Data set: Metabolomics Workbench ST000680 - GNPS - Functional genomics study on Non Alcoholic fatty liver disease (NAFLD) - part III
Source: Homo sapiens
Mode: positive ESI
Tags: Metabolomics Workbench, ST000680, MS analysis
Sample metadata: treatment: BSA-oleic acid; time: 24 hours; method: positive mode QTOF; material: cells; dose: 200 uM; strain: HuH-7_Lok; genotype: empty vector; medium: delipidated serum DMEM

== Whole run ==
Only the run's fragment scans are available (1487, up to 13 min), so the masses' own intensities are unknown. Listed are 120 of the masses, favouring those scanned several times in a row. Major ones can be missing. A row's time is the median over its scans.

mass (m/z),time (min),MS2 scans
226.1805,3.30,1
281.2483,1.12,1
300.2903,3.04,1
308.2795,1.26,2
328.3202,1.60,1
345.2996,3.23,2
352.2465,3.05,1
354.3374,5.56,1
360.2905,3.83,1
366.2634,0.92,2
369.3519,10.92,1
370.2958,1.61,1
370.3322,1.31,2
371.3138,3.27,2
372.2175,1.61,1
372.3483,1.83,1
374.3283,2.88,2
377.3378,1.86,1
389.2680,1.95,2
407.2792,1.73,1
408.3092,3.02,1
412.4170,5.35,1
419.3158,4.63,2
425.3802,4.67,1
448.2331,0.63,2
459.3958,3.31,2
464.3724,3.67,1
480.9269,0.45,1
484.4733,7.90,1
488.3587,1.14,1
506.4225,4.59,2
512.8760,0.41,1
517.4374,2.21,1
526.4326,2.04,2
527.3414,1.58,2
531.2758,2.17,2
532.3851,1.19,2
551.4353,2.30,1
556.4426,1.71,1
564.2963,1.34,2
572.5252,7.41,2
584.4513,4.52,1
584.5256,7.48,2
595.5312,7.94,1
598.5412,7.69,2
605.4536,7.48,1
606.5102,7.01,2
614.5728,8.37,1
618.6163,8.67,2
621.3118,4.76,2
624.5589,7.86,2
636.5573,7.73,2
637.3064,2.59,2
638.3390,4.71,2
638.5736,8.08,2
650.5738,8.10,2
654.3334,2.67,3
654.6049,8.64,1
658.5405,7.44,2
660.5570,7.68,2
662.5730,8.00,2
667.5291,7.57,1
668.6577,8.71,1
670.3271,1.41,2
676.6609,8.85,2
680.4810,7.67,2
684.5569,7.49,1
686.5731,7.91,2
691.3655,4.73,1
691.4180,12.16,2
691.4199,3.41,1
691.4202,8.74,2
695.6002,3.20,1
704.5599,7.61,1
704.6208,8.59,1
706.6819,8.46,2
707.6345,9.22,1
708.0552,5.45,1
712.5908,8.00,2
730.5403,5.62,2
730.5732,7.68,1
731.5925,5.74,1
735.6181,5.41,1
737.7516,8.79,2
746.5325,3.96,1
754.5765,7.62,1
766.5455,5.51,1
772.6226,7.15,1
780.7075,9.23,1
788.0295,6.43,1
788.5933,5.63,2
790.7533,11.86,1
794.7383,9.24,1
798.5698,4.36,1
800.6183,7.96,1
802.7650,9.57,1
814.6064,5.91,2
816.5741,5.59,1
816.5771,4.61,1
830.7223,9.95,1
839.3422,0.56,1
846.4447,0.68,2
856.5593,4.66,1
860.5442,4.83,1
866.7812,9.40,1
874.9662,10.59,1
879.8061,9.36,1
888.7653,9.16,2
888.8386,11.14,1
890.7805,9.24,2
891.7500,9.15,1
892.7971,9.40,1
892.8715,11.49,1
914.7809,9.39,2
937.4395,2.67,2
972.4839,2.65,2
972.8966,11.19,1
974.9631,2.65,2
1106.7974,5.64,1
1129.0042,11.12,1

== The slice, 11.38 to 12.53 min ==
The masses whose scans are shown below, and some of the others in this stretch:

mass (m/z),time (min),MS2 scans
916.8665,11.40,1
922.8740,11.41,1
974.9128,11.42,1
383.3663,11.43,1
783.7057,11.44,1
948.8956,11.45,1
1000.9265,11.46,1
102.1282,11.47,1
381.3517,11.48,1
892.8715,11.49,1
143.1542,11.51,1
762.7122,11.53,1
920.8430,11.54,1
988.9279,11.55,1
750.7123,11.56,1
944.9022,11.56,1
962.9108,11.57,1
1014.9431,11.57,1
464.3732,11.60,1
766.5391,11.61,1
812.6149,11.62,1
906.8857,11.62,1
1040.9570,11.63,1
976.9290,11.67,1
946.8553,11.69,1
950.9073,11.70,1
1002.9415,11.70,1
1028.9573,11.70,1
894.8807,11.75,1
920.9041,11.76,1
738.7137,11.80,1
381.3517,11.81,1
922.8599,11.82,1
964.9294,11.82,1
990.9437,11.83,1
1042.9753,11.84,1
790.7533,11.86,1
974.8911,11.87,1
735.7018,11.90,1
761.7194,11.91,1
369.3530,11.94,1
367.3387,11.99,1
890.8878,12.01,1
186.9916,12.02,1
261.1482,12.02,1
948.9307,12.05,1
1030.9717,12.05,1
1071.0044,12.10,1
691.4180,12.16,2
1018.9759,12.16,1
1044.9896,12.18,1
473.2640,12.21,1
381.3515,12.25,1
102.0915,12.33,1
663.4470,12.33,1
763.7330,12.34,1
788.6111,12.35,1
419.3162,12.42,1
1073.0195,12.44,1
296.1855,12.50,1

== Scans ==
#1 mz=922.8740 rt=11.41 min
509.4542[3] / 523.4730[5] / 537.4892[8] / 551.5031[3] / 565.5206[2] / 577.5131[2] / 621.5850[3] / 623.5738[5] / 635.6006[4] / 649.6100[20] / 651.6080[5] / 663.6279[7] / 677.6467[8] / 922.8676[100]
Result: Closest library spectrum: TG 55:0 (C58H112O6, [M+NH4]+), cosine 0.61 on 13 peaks; too weak to name it. Formula: undetermined.

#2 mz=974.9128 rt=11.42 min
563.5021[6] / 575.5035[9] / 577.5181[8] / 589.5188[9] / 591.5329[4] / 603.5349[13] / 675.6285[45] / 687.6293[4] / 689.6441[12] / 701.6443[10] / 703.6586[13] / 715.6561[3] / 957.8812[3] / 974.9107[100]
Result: Level 3: TG 59:2 | C62H116O6 | [M+NH4]+. Only the total of carbons and double bonds is known.
Peaks:
  563.5021 C36H67O4+
  575.5035 C37H67O4+
  577.5181 C37H69O4+
  589.5188 C38H69O4+
  591.5329 C38H71O4+
  603.5349 C39H71O4+
  675.6285 C44H83O4+
  687.6293 C45H83O4+
  689.6441 C45H85O4+
  701.6443 C46H85O4+
  703.6586 C46H87O4+
  715.6561 C47H87O4+
  957.8812 C62H117O6+
  974.9107 C62H120NO6+ (precursor)

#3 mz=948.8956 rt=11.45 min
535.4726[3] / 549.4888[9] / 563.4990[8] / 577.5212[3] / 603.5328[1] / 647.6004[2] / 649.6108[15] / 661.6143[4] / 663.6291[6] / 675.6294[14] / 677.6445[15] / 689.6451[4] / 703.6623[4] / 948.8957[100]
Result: [M+NH4]+ of TG 57:1, C60H114O6 (rule-based lipid annotation). Only the total of carbons and double bonds is known.
Peaks:
  535.4726 C34H63O4+
  549.4888 C35H65O4+
  577.5212 C37H69O4+
  647.6004 C42H79O4+
  649.6108 C42H81O4+
  661.6143 C43H81O4+
  663.6291 C43H83O4+
  675.6294 C44H83O4+
  677.6445 C44H85O4+
  689.6451 C45H85O4+
  703.6623 C46H87O4+
  948.8957 C60H118NO6+ (precursor)

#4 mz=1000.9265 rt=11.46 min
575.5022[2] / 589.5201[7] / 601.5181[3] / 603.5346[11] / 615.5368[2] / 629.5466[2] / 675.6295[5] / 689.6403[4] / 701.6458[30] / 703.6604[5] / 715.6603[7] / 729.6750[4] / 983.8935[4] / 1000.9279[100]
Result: Level 3: TG 61:3 | C64H118O6 | [M+NH4]+.
Peaks:
  575.5022 C37H67O4+
  589.5201 C38H69O4+
  601.5181 C39H69O4+
  603.5346 C39H71O4+
  615.5368 C40H71O4+
  629.5466 C41H73O4+
  675.6295 C44H83O4+
  689.6403 C45H85O4+
  701.6458 C46H85O4+
  703.6604 C46H87O4+
  715.6603 C47H87O4+
  729.6750 C48H89O4+
  983.8935 C64H119O6+
  1000.9279 C64H122NO6+ (precursor)

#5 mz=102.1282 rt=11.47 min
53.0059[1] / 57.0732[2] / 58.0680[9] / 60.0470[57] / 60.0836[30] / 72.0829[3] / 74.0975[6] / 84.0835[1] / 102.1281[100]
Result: Tentative composition C6H16N+.

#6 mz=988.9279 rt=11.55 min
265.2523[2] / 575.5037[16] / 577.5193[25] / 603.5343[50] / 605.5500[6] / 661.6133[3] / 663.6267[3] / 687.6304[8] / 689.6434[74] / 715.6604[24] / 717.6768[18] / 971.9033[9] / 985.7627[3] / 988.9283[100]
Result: Lipid: TG 60:2 (C63H118O6, [M+NH4]+).
Peaks:
  575.5037 C37H67O4+
  577.5193 C37H69O4+
  603.5343 C39H71O4+
  605.5500 C39H73O4+
  661.6133 C43H81O4+
  687.6304 C45H83O4+
  689.6434 C45H85O4+
  715.6604 C47H87O4+
  717.6768 C47H89O4+
  971.9033 C63H119O6+
  988.9283 C63H122NO6+ (precursor)

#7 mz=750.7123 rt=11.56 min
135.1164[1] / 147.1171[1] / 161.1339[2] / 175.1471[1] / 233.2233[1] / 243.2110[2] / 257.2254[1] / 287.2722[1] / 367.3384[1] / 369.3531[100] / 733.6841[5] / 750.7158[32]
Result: Lipid: CE 24:2 (C51H88O2, [M+NH4]+).
Peaks:
  369.3531 C27H45+
  733.6841 C51H89O2+
  750.7158 C51H92NO2+ (precursor)

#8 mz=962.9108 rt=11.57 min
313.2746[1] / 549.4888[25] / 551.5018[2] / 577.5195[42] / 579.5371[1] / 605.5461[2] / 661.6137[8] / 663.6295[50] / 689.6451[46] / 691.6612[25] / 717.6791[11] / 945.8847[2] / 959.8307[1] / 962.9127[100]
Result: triacylglycerol; TG 58:1; C61H116O6; [M+NH4]+. Only the total of carbons and double bonds is known.
Peaks:
  549.4888 C35H65O4+
  551.5018 C35H67O4+
  577.5195 C37H69O4+
  661.6137 C43H81O4+
  663.6295 C43H83O4+
  689.6451 C45H85O4+
  691.6612 C45H87O4+
  717.6791 C47H89O4+
  945.8847 C61H117O6+
  962.9127 C61H120NO6+ (precursor)

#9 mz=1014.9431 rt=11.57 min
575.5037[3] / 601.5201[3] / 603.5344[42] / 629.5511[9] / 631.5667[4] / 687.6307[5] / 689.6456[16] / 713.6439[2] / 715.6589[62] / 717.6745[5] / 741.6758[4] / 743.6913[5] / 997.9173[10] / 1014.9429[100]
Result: [M+NH4]+ of TG 62:3, C65H120O6 (rule-based lipid annotation). Only the total of carbons and double bonds is known.
Peaks:
  575.5037 C37H67O4+
  601.5201 C39H69O4+
  603.5344 C39H71O4+
  629.5511 C41H73O4+
  631.5667 C41H75O4+
  687.6307 C45H83O4+
  689.6456 C45H85O4+
  715.6589 C47H87O4+
  717.6745 C47H89O4+
  741.6758 C49H89O4+
  743.6913 C49H91O4+
  997.9173 C65H121O6+
  1014.9429 C65H124NO6+ (precursor)

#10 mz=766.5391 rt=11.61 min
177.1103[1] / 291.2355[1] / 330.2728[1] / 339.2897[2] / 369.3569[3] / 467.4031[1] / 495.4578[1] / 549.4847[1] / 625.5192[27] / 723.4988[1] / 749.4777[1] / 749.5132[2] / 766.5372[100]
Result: phosphatidylethanolamine; PE 38:5; C43H76NO8P; [M+H]+.
Peaks:
  339.2897 C21H39O3+
  625.5192 C41H69O4+
  723.4988 C41H72O8P+
  749.5132 C43H74O8P+
  766.5372 C43H77NO8P+ (precursor)

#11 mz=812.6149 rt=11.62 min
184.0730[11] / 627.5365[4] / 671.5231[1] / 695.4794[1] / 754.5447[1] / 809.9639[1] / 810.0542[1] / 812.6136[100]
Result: Level 3: PC 38:3 | C46H86NO8P | [M+H]+.
Peaks:
  184.0730 C5H15NO4P+
  627.5365 C41H71O4+
  812.6136 C46H87NO8P+ (precursor)

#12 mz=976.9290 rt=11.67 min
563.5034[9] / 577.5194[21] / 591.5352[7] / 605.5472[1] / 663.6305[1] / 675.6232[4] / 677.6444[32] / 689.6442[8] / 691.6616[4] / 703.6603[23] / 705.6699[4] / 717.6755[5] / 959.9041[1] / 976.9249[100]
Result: [M+NH4]+ of TG 59:1, C62H118O6 (rule-based lipid annotation).
Peaks:
  563.5034 C36H67O4+
  577.5194 C37H69O4+
  591.5352 C38H71O4+
  605.5472 C39H73O4+
  663.6305 C43H83O4+
  677.6444 C44H85O4+
  689.6442 C45H85O4+
  691.6616 C45H87O4+
  703.6603 C46H87O4+
  717.6755 C47H89O4+
  976.9249 C62H122NO6+ (precursor)

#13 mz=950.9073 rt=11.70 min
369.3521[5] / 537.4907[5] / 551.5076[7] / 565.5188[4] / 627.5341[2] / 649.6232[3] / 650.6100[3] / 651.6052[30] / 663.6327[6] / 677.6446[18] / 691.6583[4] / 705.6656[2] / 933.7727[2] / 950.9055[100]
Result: Lipid: TG 57:0 (C60H116O6, [M+NH4]+). Sum composition; the individual chains are not resolved.
Peaks:
  369.3521 C27H45+
  537.4907 C34H65O4+
  565.5188 C36H69O4+
  650.6100 C41H80NO4+
  677.6446 C44H85O4+
  691.6583 C45H87O4+
  950.9055 C60H120NO6+ (precursor)

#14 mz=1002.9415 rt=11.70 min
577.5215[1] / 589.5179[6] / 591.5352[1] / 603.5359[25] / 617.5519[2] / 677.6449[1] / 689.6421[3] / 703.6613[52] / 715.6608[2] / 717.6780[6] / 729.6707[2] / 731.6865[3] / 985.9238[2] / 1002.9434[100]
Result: Level 3: TG 61:2 | C64H120O6 | [M+NH4]+. Only the total of carbons and double bonds is known.
Peaks:
  589.5179 C38H69O4+
  603.5359 C39H71O4+
  617.5519 C40H73O4+
  689.6421 C45H85O4+
  703.6613 C46H87O4+
  717.6780 C47H89O4+
  731.6865 C48H91O4+
  1002.9434 C64H124NO6+ (precursor)

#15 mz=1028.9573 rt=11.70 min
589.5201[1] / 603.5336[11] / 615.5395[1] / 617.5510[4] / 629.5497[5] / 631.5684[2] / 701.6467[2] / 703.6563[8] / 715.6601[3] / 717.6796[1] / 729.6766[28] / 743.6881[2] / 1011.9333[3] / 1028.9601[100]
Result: Likely formula C66H122O6 ([M+NH4]+, ion C66H126NO6+). Estimated probability 0.90.
Peaks:
  589.5201 C38H69O4+
  603.5336 C39H71O4+
  617.5510 C40H73O4+
  629.5497 C41H73O4+
  631.5684 C41H75O4+
  701.6467 C46H85O4+
  703.6563 C46H87O4+
  715.6601 C47H87O4+
  717.6796 C47H89O4+
  729.6766 C48H89O4+
  743.6881 C49H91O4+
  1011.9333 C66H123O6+
  1028.9601 C66H126NO6+ (precursor)

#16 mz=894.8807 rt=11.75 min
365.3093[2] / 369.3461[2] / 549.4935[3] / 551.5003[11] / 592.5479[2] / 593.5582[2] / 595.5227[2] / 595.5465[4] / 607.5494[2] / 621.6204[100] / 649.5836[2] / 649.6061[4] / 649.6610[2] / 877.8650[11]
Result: Tentative composition C57H116NO5+.
Peaks:
  621.6204 C41H81O3+

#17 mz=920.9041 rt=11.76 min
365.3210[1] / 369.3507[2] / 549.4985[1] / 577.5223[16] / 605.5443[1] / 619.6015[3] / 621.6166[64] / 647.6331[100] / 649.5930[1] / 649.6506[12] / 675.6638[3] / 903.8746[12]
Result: Tentative composition C59H118NO5+.
Peaks:
  621.6166 C41H81O3+
  647.6331 C43H83O3+
  649.6506 C43H85O3+
  903.8746 C59H115O5+

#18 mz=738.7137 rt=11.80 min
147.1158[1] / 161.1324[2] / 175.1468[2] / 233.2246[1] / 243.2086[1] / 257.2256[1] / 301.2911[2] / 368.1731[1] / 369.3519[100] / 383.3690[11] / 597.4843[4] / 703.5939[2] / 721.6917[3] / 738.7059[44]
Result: cholesteryl ester; CE 23:1; C50H88O2; [M+NH4]+.
Peaks:
  369.3519 C27H45+
  383.3690 C28H47+
  738.7059 C50H92NO2+ (precursor)

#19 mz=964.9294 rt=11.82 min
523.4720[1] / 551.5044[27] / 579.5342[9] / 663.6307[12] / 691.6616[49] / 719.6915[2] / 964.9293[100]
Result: [M+NH4]+ of TG 58:0, C61H118O6 (rule-based lipid annotation). Sum composition; the individual chains are not resolved.
Peaks:
  551.5044 C35H67O4+
  579.5342 C37H71O4+
  663.6307 C43H83O4+
  691.6616 C45H87O4+
  719.6915 C47H91O4+
  964.9293 C61H122NO6+ (precursor)

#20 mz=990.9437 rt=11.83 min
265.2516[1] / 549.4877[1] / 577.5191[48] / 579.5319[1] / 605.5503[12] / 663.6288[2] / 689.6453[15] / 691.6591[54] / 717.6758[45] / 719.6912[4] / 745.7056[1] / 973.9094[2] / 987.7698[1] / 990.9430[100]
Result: Level 3: TG 60:1 | C63H120O6 | [M+NH4]+.
Peaks:
  577.5191 C37H69O4+
  605.5503 C39H73O4+
  689.6453 C45H85O4+
  691.6591 C45H87O4+
  717.6758 C47H89O4+
  719.6912 C47H91O4+
  990.9430 C63H124NO6+ (precursor)

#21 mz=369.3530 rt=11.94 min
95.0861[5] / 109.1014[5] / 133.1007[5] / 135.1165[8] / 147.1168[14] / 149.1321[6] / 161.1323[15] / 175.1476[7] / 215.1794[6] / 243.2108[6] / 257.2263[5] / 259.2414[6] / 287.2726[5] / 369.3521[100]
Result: Ion formula C27H45+; adduct and structure open. Estimated probability 1.00.
Peaks:
  95.0861 C7H11+
  109.1014 C8H13+
  133.1007 C10H13+
  135.1165 C10H15+
  147.1168 C11H15+
  149.1321 C11H17+
  161.1323 C12H17+
  175.1476 C13H19+
  215.1794 C16H23+
  243.2108 C18H27+
  257.2263 C19H29+
  259.2414 C19H31+
  287.2726 C21H35+
  369.3521 C27H45+ (precursor)

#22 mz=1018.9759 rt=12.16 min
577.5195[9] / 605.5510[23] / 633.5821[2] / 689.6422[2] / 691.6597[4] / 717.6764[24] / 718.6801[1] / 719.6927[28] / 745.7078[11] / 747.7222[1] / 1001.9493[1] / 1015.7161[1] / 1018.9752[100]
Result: Lipid: TG 62:1 (C65H124O6, [M+NH4]+).
Peaks:
  577.5195 C37H69O4+
  605.5510 C39H73O4+
  633.5821 C41H77O4+
  689.6422 C45H85O4+
  691.6597 C45H87O4+
  717.6764 C47H89O4+
  719.6927 C47H91O4+
  745.7078 C49H93O4+
  1018.9752 C65H128NO6+ (precursor)

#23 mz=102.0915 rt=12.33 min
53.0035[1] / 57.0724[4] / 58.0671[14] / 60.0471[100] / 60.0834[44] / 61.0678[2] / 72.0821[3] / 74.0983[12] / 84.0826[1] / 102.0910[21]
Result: Tentative composition C5H12NO+.

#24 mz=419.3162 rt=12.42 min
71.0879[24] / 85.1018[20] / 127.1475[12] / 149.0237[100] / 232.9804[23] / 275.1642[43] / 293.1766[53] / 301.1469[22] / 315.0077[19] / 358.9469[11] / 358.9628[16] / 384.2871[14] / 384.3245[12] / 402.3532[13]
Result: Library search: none. Formula: undetermined. Fragments with one fitting formula: 127.1475 C9H19+, 85.1018 C6H13+.

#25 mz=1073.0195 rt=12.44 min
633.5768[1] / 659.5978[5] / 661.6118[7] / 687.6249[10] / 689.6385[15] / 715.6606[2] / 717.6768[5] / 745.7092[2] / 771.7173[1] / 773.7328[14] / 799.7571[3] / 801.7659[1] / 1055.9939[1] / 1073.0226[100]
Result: Ion formula C69H134NO6+; adduct and structure open. Estimated probability 0.92. Likely class: Glycerolipids.
Peaks:
  659.5978 C43H79O4+
  661.6118 C43H81O4+
  687.6249 C45H83O4+
  715.6606 C47H87O4+
  717.6768 C47H89O4+
  745.7092 C49H93O4+
  771.7173 C51H95O4+
  799.7571 C53H99O4+
  801.7659 C53H101O4+
  1055.9939 C69H131O6+
  1073.0226 C69H134NO6+ (precursor)

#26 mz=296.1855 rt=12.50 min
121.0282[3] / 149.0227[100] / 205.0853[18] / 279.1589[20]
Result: [M+NH4]+ of C16H22O4; probably Dibutyl phthalate, CCCCOC(=O)c1ccccc1C(=O)OCCCC or a near isomer. Estimated probability 0.90.
Ranked candidates for C16H22O4 [M+NH4]+:
  Dibutyl phthalate, CCCCOC(=O)c1ccccc1C(=O)OCCCC (45%)
  Diisobutyl phthalate, CC(C)COC(=O)c1ccccc1C(=O)OCC(C)C (3%)
  not listed (52%)
Peaks:
  149.0227 C8H5O3+
  279.1589 C16H23O4+

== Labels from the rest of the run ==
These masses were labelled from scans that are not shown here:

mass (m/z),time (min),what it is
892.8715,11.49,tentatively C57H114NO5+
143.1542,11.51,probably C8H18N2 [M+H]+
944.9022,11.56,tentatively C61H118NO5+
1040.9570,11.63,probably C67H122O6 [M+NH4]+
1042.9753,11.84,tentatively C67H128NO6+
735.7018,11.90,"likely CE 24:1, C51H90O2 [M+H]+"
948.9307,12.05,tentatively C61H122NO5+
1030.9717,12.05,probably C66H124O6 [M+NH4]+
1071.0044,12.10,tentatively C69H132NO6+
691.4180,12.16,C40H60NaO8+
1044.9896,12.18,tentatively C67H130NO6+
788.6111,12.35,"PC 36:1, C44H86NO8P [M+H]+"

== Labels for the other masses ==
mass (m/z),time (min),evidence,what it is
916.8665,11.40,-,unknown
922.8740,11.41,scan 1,unknown
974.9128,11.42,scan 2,"TG 59:2, C62H116O6 [M+NH4]+"
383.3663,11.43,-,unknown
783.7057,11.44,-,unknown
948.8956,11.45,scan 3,"TG 57:1, C60H114O6 [M+NH4]+"
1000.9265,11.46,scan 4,"TG 61:3, C64H118O6 [M+NH4]+"
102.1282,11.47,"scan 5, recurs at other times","tentatively C6H16N+ (perhaps background, or a peak's tail)"
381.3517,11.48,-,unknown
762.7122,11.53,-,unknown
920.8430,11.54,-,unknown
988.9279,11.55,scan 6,"TG 60:2, C63H118O6 [M+NH4]+"
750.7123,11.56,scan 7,"CE 24:2, C51H88O2 [M+NH4]+"
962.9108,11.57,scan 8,"TG 58:1, C61H116O6 [M+NH4]+"
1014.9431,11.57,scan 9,"TG 62:3, C65H120O6 [M+NH4]+"
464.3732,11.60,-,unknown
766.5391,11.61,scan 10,"PE 38:5, C43H76NO8P [M+H]+"
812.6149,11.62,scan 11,"PC 38:3, C46H86NO8P [M+H]+"
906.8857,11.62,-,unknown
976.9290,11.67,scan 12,"TG 59:1, C62H118O6 [M+NH4]+"
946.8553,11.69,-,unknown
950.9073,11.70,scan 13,"TG 57:0, C60H116O6 [M+NH4]+"
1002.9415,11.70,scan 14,"TG 61:2, C64H120O6 [M+NH4]+"
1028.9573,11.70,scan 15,probably C66H122O6 [M+NH4]+
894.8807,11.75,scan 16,tentatively C57H116NO5+
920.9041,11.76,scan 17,tentatively C59H118NO5+
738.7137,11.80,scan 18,"CE 23:1, C50H88O2 [M+NH4]+"
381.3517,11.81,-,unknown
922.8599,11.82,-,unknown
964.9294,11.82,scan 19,"TG 58:0, C61H118O6 [M+NH4]+"
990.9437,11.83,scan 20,"TG 60:1, C63H120O6 [M+NH4]+"
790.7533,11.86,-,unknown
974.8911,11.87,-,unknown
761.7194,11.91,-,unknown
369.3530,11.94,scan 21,C27H45+
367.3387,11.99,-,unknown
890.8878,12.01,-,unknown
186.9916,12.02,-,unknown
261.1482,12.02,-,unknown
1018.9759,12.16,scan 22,"TG 62:1, C65H124O6 [M+NH4]+"
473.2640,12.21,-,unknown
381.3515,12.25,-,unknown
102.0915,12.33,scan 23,tentatively C5H12NO+
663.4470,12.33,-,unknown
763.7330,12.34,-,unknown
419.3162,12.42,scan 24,unknown
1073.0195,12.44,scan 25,C69H134NO6+
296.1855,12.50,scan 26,"likely Dibutyl phthalate or an isomer, C16H22O4 [M+NH4]+, usually a lab contaminant"